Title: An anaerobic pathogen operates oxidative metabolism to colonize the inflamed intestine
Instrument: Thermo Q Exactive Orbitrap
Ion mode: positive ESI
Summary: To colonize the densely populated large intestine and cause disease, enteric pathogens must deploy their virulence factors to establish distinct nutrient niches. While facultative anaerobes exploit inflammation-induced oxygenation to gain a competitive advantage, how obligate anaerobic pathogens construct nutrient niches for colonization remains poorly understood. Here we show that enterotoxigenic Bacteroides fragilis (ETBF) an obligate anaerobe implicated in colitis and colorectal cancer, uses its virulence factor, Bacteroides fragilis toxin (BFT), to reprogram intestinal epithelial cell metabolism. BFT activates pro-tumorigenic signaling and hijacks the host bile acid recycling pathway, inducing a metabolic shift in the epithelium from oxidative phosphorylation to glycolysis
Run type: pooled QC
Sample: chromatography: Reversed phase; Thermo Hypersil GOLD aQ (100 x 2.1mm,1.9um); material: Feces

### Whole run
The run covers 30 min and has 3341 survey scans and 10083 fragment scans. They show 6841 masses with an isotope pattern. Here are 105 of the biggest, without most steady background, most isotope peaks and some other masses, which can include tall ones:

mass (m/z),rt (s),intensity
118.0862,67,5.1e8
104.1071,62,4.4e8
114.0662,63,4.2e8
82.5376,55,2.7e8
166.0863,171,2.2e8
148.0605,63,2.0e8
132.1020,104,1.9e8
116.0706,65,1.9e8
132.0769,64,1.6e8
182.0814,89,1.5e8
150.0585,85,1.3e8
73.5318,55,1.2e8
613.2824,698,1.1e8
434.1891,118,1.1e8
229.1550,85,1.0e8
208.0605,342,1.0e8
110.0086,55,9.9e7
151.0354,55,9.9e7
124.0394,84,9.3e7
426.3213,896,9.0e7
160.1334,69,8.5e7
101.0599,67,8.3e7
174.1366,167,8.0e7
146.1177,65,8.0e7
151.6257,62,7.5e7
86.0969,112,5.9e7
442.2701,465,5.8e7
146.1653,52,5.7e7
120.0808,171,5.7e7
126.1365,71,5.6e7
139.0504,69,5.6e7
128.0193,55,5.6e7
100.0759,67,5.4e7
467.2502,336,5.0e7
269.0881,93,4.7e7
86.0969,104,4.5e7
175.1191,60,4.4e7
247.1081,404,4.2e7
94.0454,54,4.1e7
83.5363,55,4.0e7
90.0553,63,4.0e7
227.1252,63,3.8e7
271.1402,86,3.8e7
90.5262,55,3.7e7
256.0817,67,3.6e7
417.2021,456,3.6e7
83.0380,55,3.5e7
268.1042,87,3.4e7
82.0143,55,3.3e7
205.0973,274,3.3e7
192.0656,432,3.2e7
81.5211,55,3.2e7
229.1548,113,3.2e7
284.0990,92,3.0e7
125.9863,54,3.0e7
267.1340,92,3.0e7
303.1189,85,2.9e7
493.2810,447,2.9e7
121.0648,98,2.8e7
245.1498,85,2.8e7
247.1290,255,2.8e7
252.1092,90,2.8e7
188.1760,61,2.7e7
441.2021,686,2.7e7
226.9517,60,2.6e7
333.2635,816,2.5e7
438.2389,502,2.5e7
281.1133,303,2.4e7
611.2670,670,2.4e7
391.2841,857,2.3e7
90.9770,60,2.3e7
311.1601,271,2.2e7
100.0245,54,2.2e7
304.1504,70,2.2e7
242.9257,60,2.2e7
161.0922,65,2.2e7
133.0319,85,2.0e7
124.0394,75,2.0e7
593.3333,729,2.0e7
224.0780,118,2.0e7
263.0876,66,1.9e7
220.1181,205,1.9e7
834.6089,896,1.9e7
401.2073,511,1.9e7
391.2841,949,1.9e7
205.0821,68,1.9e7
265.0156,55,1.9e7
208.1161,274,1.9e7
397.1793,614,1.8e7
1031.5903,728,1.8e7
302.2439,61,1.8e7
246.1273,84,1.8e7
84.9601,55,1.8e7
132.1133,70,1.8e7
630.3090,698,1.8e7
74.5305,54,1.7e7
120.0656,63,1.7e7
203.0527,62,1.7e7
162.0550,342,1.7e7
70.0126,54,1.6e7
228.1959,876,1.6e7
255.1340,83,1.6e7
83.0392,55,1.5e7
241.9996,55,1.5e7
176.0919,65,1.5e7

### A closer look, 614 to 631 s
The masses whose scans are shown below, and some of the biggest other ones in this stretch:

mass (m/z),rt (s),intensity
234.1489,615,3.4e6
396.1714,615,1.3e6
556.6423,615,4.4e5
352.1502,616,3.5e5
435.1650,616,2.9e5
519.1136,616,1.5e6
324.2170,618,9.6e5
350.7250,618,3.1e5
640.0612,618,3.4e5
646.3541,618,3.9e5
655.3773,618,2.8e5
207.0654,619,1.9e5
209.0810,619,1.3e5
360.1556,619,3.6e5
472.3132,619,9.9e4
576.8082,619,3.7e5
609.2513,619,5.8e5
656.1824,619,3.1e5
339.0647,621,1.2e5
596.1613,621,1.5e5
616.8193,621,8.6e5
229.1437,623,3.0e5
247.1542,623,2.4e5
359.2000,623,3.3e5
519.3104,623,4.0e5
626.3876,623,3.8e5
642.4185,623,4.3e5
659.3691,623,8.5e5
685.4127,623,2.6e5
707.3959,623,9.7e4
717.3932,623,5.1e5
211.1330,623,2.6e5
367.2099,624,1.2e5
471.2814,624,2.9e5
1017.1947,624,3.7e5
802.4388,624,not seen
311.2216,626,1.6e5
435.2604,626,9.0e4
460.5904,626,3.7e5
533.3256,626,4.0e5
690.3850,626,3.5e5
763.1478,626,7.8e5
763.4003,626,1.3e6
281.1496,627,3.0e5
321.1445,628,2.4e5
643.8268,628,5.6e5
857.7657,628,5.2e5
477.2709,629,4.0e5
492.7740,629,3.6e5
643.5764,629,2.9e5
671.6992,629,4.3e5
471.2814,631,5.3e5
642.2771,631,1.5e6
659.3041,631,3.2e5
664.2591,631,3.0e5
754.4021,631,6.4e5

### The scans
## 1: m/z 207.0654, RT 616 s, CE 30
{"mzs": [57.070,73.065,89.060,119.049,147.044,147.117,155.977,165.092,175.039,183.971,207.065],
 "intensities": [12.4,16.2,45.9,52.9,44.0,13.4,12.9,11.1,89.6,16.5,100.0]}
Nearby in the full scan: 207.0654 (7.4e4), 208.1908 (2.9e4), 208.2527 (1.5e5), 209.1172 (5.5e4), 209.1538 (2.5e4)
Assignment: Composition C11H11O4+; not identified further. Likely class: Cinnamic acids and derivatives.
Peaks: m/z 207.065 C11H11O4+ (precursor); m/z 175.039 C10H7O3+ loss of CH4O; m/z 147.044 C9H7O2+ loss of C2H4O2; m/z 119.049 C8H7O+ loss of C3H4O3

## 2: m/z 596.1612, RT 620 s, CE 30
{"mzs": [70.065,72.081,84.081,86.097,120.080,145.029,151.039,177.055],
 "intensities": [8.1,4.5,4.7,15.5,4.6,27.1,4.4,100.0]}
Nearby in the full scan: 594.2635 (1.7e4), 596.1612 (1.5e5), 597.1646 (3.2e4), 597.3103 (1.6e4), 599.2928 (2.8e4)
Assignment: Composition C26H30NO15+; not identified further.
Peaks: m/z 177.055 C10H9O3+; m/z 151.039 C8H7O3+; m/z 145.029 C9H5O2+

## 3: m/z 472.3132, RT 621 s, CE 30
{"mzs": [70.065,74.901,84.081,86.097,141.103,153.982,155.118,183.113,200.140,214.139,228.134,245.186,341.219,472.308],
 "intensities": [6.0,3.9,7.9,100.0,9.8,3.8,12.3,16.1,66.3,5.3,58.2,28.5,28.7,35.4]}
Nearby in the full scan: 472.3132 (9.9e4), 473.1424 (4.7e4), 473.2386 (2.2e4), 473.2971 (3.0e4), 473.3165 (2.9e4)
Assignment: C22H42N5O6+; most likely C22H41N5O6 as [M+H]+. No structure assigned.
Peaks: m/z 341.219 C16H29N4O4+ loss of C6H13NO2; m/z 245.186 C12H25N2O3+; m/z 228.134 C10H18N3O3+; m/z 200.140 C9H18N3O2+; m/z 183.113 C9H15N2O2+; m/z 155.118 C8H15N2O+; m/z 141.103 C7H13N2O+; m/z 86.097 C5H12N+; m/z 84.081 C5H10N+; m/z 70.065 C4H8N+

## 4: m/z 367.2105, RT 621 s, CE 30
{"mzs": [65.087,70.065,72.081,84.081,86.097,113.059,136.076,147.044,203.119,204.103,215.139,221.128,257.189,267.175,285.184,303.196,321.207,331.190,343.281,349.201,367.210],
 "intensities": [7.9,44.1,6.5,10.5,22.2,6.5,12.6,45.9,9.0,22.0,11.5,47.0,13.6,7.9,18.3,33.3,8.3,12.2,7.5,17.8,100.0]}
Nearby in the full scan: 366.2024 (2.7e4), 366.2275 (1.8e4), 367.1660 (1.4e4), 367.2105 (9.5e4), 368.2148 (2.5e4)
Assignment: Precursor loses H2O to 349.201, 2 H2O to 331.190, CH2O2 + H2O to 303.196. Low-mass fragments fit 136.076 C8H10NO+, 86.097 C5H12N+, 84.081 C5H10N+, 72.081 C4H10N+, 70.065 C4H8N+. Formula: undetermined. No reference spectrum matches.

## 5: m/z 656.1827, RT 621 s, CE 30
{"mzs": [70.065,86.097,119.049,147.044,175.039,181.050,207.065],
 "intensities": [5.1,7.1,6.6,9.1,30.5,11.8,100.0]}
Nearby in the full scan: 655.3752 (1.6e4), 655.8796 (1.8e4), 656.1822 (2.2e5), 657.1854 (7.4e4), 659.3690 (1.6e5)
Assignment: Composition C28H34NO17+; not identified further. Likely class: Organooxygen compounds.
Peaks: m/z 207.065 C11H11O4+; m/z 181.050 C9H9O4+; m/z 175.039 C10H7O3+; m/z 147.044 C9H7O2+; m/z 119.049 C8H7O+

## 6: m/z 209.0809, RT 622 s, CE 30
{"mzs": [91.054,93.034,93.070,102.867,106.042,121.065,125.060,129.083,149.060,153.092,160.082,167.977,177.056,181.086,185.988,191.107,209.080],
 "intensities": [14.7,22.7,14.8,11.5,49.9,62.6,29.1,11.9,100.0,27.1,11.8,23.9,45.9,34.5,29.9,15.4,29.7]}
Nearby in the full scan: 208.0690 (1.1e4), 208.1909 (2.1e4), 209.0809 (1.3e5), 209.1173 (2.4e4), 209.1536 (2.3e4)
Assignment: Composition C11H13O4+; not identified further.
Peaks: m/z 209.080 C11H13O4+ (precursor); m/z 181.086 C10H13O3+ loss of CO; m/z 177.056 C10H9O3+ loss of CH4O; m/z 153.092 C9H13O2+ loss of C2O2; m/z 149.060 C9H9O2+ loss of C2H4O2; m/z 125.060 C7H9O2+ loss of C4H4O2; m/z 121.065 C8H9O+ loss of C3H4O3; m/z 106.042 C7H6O+•; m/z 93.070 C7H9+ loss of C4H4O4; m/z 93.034 C6H5O+ loss of C5H8O3; m/z 91.054 C7H7+ loss of C4H6O4

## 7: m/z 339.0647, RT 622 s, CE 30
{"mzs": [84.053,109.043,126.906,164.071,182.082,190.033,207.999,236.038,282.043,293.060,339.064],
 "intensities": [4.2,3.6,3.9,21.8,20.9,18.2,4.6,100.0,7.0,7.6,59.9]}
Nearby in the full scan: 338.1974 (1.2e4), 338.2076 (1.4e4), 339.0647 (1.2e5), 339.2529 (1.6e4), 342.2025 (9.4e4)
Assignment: C14H15N2O6S+; most likely C14H14N2O6S as [M+H]+. No structure assigned. Likely class: Carboxylic acids and derivatives.
Peaks: m/z 339.064 C14H15N2O6S+ (precursor); m/z 293.060 C13H13N2O4S+ loss of CH2O2; m/z 282.043 C12H12NO5S+ loss of C2H3NO; m/z 236.038 C11H10NO3S+ loss of C3H5NO3; m/z 190.033 C10H8NOS+ loss of C4H7NO5; m/z 182.082 C9H12NO3+ loss of C5H3NO3S; m/z 164.071 C9H10NO2+ loss of C5H5NO4S

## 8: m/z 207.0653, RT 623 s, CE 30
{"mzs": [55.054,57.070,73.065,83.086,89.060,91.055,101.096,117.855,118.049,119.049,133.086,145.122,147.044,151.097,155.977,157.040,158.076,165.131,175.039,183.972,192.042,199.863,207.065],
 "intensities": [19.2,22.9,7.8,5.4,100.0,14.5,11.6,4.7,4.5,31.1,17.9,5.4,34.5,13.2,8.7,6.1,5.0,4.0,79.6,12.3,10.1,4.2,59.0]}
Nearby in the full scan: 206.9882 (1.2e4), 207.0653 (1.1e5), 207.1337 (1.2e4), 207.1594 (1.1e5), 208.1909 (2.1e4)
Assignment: Comes out with scan 5, which has this ion among its fragments, so it may be a piece broken off in the ion source. Going by this scan only: Best ion formula, uncertain: C11H11O4+. The call may need more than this one scan. The spectrum may be mixed.
Peaks: m/z 207.065 C11H11O4+ (precursor); m/z 192.042 C10H8O4+•; m/z 175.039 C10H7O3+ loss of CH4O; m/z 147.044 C9H7O2+ loss of C2H4O2; m/z 119.049 C8H7O+ loss of C3H4O3; m/z 91.055 C7H7+ loss of C4H4O4; m/z 55.054 C4H7+ loss of C7H4O4

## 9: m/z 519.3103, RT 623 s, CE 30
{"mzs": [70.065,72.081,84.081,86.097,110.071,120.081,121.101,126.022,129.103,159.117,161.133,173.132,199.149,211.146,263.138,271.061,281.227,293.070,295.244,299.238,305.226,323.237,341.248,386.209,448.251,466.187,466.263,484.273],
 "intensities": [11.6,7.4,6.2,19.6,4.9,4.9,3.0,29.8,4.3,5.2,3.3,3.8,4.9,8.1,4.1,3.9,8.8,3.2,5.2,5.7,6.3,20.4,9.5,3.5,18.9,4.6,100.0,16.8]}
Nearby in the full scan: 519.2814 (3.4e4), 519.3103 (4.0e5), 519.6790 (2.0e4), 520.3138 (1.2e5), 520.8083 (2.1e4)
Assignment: C25H47N2O7S+; most likely C25H43NO7S as [M+NH4]+. No structure assigned.
Structure candidates for C25H43NO7S [M+NH4]+, most likely first: CC(CC(=O)NCCS(=O)(=O)O)C1CCC2C3C(O)C(O)C4CC(O)CCC4(C)C3CCC12C (in silico) 0.15; CC(CC(=O)NCCS(=O)(=O)O)C1CCC2C3C(O)CC4CC(O)CCC4(C)C3CC(O)C12C 0.05; none of these 0.80
Peaks: m/z 484.273 C25H42NO6S+ loss of H2O + NH3; m/z 466.263 C25H40NO5S+ loss of 2 H2O + NH3; m/z 448.251 C25H38NO4S+; m/z 341.248 C23H33O2+; m/z 281.227 C21H29+; m/z 199.149 C15H19+; m/z 159.117 C12H15+; m/z 129.103 C6H13N2O+; m/z 126.022 C2H8NO3S+; m/z 120.081 C8H10N+; m/z 86.097 C5H12N+; m/z 84.081 C5H10N+; m/z 72.081 C4H10N+; m/z 70.065 C4H8N+

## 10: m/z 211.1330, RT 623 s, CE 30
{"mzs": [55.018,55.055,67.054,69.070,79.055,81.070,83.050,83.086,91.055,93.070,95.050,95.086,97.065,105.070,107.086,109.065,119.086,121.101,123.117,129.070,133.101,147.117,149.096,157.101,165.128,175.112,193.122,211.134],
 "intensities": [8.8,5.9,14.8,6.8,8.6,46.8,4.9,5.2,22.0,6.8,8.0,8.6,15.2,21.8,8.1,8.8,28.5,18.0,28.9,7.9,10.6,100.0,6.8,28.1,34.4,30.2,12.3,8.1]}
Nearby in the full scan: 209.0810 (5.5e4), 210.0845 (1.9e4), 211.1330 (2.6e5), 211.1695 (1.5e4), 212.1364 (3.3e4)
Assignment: Composition C12H19O3+; not identified further.
Peaks: m/z 211.134 C12H19O3+ (precursor); m/z 193.122 C12H17O2+ loss of H2O; m/z 175.112 C12H15O+ loss of 2 H2O; m/z 165.128 C11H17O+ loss of CH2O2; m/z 157.101 C12H13+ loss of 3 H2O; m/z 149.096 C10H13O+ loss of C2H6O2; m/z 147.117 C11H15+ loss of CH2O2 + H2O; m/z 133.101 C10H13+ loss of C2H6O3; m/z 129.070 C10H9+; m/z 123.117 C9H15+ loss of C3H4O3; m/z 121.101 C9H13+ loss of C3H6O3; m/z 119.086 C9H11+ loss of C3H8O3; m/z 109.065 C7H9O+ loss of C5H10O2; m/z 107.086 C8H11+ loss of C4H8O3; m/z 105.070 C8H9+ loss of C4H10O3; m/z 97.065 C6H9O+ loss of C6H10O2; m/z 95.086 C7H11+ loss of C5H8O3; m/z 95.050 C6H7O+ loss of C6H12O2; m/z 93.070 C7H9+ loss of C5H10O3; m/z 91.055 C7H7+ loss of C5H12O3; m/z 83.086 C6H11+ loss of C6H8O3; m/z 83.050 C5H7O+ loss of C7H12O2; m/z 81.070 C6H9+ loss of C6H10O3; m/z 79.055 C6H7+ loss of C6H12O3; m/z 69.070 C5H9+ loss of C7H10O3; m/z 67.054 C5H7+ loss of C7H12O3; m/z 55.055 C4H7+ loss of C8H12O3; m/z 55.018 C3H3O+ loss of C9H16O2

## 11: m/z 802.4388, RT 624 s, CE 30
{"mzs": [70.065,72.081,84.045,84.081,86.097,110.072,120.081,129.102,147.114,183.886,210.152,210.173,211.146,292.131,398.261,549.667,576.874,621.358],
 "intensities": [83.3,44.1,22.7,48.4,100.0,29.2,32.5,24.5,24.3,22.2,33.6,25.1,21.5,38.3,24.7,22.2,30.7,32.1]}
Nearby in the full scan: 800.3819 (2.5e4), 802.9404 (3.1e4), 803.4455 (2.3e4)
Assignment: Low-mass fragments fit 120.081 C8H10N+, 110.072 C5H8N3+, 86.097 C5H12N+, 84.081 C5H10N+, 72.081 C4H10N+, 70.065 C4H8N+. Formula: undetermined. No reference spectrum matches.

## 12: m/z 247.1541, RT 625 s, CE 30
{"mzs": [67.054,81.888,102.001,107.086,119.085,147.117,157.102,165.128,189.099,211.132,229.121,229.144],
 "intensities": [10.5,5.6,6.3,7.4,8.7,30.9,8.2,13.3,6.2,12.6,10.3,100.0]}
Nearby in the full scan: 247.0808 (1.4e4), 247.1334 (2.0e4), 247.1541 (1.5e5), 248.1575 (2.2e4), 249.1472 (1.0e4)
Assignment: C12H23O5+; most likely C12H22O5 as [M+H]+. No structure assigned.
Peaks: m/z 229.144 C12H21O4+ loss of H2O; m/z 211.132 C12H19O3+ loss of 2 H2O; m/z 165.128 C11H17O+; m/z 157.102 C12H13+; m/z 147.117 C11H15+; m/z 119.085 C9H11+; m/z 107.086 C8H11+; m/z 67.054 C5H7+ loss of C7H16O5

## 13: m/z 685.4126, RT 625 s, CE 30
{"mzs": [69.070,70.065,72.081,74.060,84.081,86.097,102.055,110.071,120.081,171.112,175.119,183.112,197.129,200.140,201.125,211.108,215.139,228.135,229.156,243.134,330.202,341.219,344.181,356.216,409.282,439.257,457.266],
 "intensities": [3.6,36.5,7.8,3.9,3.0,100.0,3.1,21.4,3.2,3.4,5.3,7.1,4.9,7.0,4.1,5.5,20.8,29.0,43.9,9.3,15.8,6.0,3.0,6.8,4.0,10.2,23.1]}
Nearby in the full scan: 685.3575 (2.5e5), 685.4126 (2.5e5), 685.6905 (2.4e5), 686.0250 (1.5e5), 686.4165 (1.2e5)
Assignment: C32H57N6O10+; most likely C32H56N6O10 as [M+H]+. No structure assigned.
Peaks: m/z 457.266 C21H37N4O7+; m/z 439.257 C23H37NO7+•; m/z 341.219 C16H29N4O4+; m/z 330.202 C15H28N3O5+; m/z 243.134 C11H19N2O4+; m/z 229.156 C11H21N2O3+; m/z 228.135 C10H18N3O3+; m/z 215.139 C10H19N2O3+; m/z 211.108 C10H15N2O3+; m/z 200.140 C9H18N3O2+; m/z 197.129 C10H17N2O2+; m/z 183.112 C9H15N2O2+; m/z 175.119 C6H15N4O2+; m/z 110.071 C5H8N3+; m/z 86.097 C5H12N+; m/z 72.081 C4H10N+; m/z 70.065 C4H8N+

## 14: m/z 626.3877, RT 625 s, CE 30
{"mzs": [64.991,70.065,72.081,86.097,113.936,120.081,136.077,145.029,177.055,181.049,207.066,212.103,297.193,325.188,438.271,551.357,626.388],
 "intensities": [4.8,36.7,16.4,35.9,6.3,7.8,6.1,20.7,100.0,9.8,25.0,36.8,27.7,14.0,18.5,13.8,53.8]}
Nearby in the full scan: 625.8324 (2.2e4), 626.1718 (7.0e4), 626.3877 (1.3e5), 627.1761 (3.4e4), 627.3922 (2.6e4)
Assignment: C29H52N7O8+; most likely C29H51N7O8 as [M+H]+. No structure assigned. Likely class: Polypeptides.
Peaks: m/z 626.388 C29H52N7O8+ (precursor); m/z 438.271 C21H36N5O5+ loss of C8H16N2O3; m/z 325.188 C15H25N4O4+; m/z 297.193 C14H25N4O3+; m/z 212.103 C9H14N3O3+; m/z 207.066 C11H11O4+; m/z 181.049 C9H9O4+; m/z 177.055 C10H9O3+; m/z 145.029 C9H5O2+; m/z 136.077 C8H10NO+; m/z 120.081 C8H10N+; m/z 86.097 C5H12N+; m/z 72.081 C4H10N+; m/z 70.065 C4H8N+

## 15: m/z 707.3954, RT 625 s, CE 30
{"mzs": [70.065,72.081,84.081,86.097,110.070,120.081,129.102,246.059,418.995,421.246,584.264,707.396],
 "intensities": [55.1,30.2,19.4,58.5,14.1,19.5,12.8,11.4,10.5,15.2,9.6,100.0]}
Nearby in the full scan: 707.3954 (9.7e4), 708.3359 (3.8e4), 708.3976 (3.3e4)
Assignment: Elutes with scan 13, and the two masses fit one molecule, C32H56N6O10, as [M+H]+ there and [M+Na]+ here. So this ion is probably C32H56N6NaO10+.
Peaks: m/z 707.396 C32H56N6NaO10+ (precursor); m/z 246.059 C7H13NNaO7+; m/z 129.102 C6H13N2O+; m/z 120.081 C8H10N+; m/z 86.097 C5H12N+; m/z 84.081 C5H10N+; m/z 72.081 C4H10N+; m/z 70.065 C4H8N+

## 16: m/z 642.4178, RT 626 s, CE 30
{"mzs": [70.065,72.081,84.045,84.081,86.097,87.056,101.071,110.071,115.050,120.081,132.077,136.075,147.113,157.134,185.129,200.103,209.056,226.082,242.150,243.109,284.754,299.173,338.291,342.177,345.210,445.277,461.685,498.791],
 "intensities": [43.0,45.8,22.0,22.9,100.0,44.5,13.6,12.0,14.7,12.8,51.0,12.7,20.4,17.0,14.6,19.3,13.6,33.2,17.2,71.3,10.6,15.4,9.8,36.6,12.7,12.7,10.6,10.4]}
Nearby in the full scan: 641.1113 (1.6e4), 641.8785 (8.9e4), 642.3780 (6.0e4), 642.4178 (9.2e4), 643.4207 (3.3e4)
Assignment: C30H56N7O8+; most likely C30H55N7O8 as [M+H]+. No structure assigned. Likely class: Carboxylic acids and derivatives. This scan alone may not settle the call. The spectrum may be mixed.
Peaks: m/z 445.277 C19H37N6O6+ loss of C11H19NO2; m/z 345.210 C10H29N6O7+; m/z 342.177 C14H24N5O5+; m/z 338.291 C18H36N5O+; m/z 243.109 C9H15N4O4+; m/z 242.150 C11H20N3O3+; m/z 226.082 C9H12N3O4+; m/z 209.056 C9H9N2O4+; m/z 200.103 C8H14N3O3+; m/z 185.129 C9H17N2O2+; m/z 157.134 C8H17N2O+; m/z 147.113 C6H15N2O2+; m/z 136.075 C8H10NO+; m/z 132.077 C4H10N3O2+; m/z 120.081 C8H10N+; m/z 115.050 C4H7N2O2+; m/z 110.071 C5H8N3+; m/z 101.071 C4H9N2O+; m/z 87.056 C3H7N2O+; m/z 86.097 C5H12N+; m/z 84.081 C5H10N+; m/z 84.045 C4H6NO+; m/z 72.081 C4H10N+; m/z 70.065 C4H8N+

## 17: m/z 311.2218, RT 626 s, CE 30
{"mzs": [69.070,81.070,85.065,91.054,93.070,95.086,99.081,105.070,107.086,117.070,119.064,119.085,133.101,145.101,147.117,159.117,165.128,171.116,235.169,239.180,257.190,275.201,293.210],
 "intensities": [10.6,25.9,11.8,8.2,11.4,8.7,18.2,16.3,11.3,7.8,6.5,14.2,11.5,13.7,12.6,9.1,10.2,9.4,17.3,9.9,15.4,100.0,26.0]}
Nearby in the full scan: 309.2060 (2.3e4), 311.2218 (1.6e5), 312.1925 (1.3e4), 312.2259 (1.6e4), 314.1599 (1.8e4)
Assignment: Composition C18H31O4+; not identified further.
Peaks: m/z 275.201 C18H27O2+ loss of 2 H2O; m/z 257.190 C18H25O+ loss of 3 H2O; m/z 239.180 C18H23+; m/z 235.169 C15H23O2+ loss of C3H8O2; m/z 165.128 C11H17O+ loss of C7H14O3; m/z 159.117 C12H15+; m/z 147.117 C11H15+ loss of C7H16O4; m/z 145.101 C11H13+; m/z 133.101 C10H13+ loss of C8H18O4; m/z 119.085 C9H11+ loss of C9H20O4; m/z 117.070 C9H9+; m/z 107.086 C8H11+; m/z 105.070 C8H9+; m/z 99.081 C6H11O+; m/z 95.086 C7H11+; m/z 93.070 C7H9+; m/z 91.054 C7H7+; m/z 85.065 C5H9O+; m/z 81.070 C6H9+; m/z 69.070 C5H9+

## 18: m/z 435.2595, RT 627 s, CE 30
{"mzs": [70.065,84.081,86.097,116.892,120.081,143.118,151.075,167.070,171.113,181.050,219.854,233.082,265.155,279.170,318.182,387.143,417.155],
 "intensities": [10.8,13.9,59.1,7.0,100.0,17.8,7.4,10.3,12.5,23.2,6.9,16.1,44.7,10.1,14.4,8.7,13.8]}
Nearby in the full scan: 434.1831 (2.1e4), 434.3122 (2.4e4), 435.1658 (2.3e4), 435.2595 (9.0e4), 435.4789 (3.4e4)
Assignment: C22H35N4O5+; most likely C22H34N4O5 as [M+H]+. No structure assigned. Likely class: Polypeptides.
Peaks: m/z 318.182 C17H24N3O3+ loss of C5H11NO2; m/z 279.170 C15H23N2O3+ loss of C7H12N2O2; m/z 265.155 C14H21N2O3+ loss of C8H14N2O2; m/z 181.050 C9H9O4+; m/z 171.113 C8H15N2O2+; m/z 167.070 C9H11O3+; m/z 151.075 C9H11O2+; m/z 143.118 C7H15N2O+; m/z 120.081 C8H10N+; m/z 86.097 C5H12N+; m/z 84.081 C5H10N+; m/z 70.065 C4H8N+

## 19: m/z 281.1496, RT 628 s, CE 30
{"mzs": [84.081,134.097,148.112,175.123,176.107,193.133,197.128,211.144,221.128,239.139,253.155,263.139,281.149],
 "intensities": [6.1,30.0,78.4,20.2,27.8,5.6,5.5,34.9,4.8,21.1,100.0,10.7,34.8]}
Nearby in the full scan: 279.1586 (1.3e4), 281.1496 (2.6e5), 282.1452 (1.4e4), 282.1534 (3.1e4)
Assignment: C14H21N2O4+; most likely C14H20N2O4 as [M+H]+. No structure assigned.
Structure candidates for C14H20N2O4 [M+H]+, most likely first: CC(=O)NC(CCCCn1c(C)ccc1C=O)C(=O)O (in silico) 0.17; none of these 0.83
Peaks: m/z 281.149 C14H21N2O4+ (precursor); m/z 263.139 C14H19N2O3+ loss of H2O; m/z 253.155 C13H21N2O3+ loss of CO; m/z 239.139 C12H19N2O3+ loss of C2H2O; m/z 221.128 C12H17N2O2+ loss of C2H4O2; m/z 211.144 C11H19N2O2+ loss of C3H2O2; m/z 197.128 C10H17N2O2+ loss of C4H4O2; m/z 193.133 C11H17N2O+ loss of C3H4O3; m/z 176.107 C11H14NO+ loss of C3H7NO3; m/z 175.123 C11H15N2+ loss of C3H6O4; m/z 148.112 C10H14N+ loss of C4H7NO4; m/z 134.097 C9H12N+ loss of C5H9NO4; m/z 84.081 C5H10N+ loss of C9H11NO4

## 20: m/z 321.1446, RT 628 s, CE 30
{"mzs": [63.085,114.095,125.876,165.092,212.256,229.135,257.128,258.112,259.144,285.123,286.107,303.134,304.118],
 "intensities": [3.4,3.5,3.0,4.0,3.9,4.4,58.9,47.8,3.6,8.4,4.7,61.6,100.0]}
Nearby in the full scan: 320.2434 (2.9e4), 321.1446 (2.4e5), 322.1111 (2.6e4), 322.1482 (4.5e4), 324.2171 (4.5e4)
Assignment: Composition C16H21N2O5+; not identified further.
Peaks: m/z 304.118 C16H18NO5+ loss of NH3; m/z 303.134 C16H19N2O4+ loss of H2O; m/z 286.107 C16H16NO4+ loss of H2O + NH3; m/z 285.123 C16H17N2O3+ loss of 2 H2O; m/z 258.112 C15H16NO3+ loss of CH5NO2; m/z 257.128 C15H17N2O2+ loss of CH2O2 + H2O; m/z 229.135 C14H17N2O+ loss of C2H4O4; m/z 165.092 C10H13O2+ loss of C6H8N2O3

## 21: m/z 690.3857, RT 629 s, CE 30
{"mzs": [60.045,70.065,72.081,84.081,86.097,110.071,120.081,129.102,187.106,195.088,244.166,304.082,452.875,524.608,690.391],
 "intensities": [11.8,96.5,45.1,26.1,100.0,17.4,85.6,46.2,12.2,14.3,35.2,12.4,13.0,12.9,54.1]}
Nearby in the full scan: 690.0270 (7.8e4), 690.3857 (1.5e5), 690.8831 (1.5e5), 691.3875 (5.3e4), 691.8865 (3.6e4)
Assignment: Low-mass fragments fit 129.102 C6H13N2O+, 120.081 C8H10N+, 110.071 C5H8N3+, 86.097 C5H12N+, 84.081 C5H10N+, 72.081 C4H10N+, 70.065 C4H8N+, 60.045 C2H6NO+. Formula: undetermined. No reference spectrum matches. The spectrum may be mixed.

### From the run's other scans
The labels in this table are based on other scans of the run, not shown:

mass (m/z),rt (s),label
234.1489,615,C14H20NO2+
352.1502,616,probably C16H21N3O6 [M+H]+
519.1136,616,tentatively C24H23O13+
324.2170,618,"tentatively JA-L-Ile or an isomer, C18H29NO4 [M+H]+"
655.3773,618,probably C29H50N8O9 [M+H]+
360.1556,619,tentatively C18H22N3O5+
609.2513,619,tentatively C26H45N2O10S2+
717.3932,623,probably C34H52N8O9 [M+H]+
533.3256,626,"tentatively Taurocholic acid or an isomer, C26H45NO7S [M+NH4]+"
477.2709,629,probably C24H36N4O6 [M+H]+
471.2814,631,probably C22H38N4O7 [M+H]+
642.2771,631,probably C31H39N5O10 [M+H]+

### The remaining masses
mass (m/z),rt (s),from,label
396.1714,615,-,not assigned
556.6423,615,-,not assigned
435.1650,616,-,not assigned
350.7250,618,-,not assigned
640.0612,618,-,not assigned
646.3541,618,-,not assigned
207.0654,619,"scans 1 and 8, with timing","C11H11O4+, probably an in-source fragment of the molecule that gives 656.1824 (C28H34NO17+)"
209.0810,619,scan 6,C11H13O4+
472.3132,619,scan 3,probably C22H41N5O6 [M+H]+
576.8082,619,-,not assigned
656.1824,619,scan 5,C28H34NO17+
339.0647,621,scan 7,probably C14H14N2O6S [M+H]+
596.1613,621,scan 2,C26H30NO15+
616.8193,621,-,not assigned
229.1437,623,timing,probably [M+H-H2O]+ of the molecule that gives 247.1542 (C12H22O5)
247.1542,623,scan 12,probably C12H22O5 [M+H]+
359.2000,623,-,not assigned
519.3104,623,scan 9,probably C25H43NO7S [M+NH4]+
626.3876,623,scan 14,probably C29H51N7O8 [M+H]+
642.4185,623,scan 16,probably C30H55N7O8 [M+H]+ (the spectrum may be mixed)
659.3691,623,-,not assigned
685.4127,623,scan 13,probably C32H56N6O10 [M+H]+
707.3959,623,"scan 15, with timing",probably [M+Na]+ of the molecule that gives 685.4127 (C32H56N6O10)
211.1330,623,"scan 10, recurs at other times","C12H19O3+ (perhaps background, or a peak's tail)"
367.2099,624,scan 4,not assigned
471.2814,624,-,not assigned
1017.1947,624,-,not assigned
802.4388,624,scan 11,not assigned
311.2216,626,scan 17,C18H31O4+
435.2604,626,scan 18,probably C22H34N4O5 [M+H]+
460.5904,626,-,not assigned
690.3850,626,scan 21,not assigned
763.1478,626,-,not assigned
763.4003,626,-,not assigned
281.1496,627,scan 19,probably C14H20N2O4 [M+H]+
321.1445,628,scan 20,C16H21N2O5+
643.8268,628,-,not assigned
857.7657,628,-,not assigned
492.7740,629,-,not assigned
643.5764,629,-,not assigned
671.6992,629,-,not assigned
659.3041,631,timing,probably [M+NH4]+ of the molecule that gives 642.2771 (C31H39N5O10)
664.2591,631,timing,probably [M+Na]+ of the molecule that gives 642.2771 (C31H39N5O10)
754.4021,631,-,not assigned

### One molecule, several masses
- At 623 s, 2 masses probably come from one molecule, C32H56N6O10: 685.4127 [M+H]+ and 707.3959 [M+Na]+.
- At 623 s, 2 masses probably come from one molecule, C12H22O5: 247.1542 [M+H]+ and 229.1437 [M+H-H2O]+.
- At 631 s, 3 masses probably come from one molecule, C31H39N5O10: 642.2771 [M+H]+, 664.2591 [M+Na]+ and 659.3041 [M+NH4]+.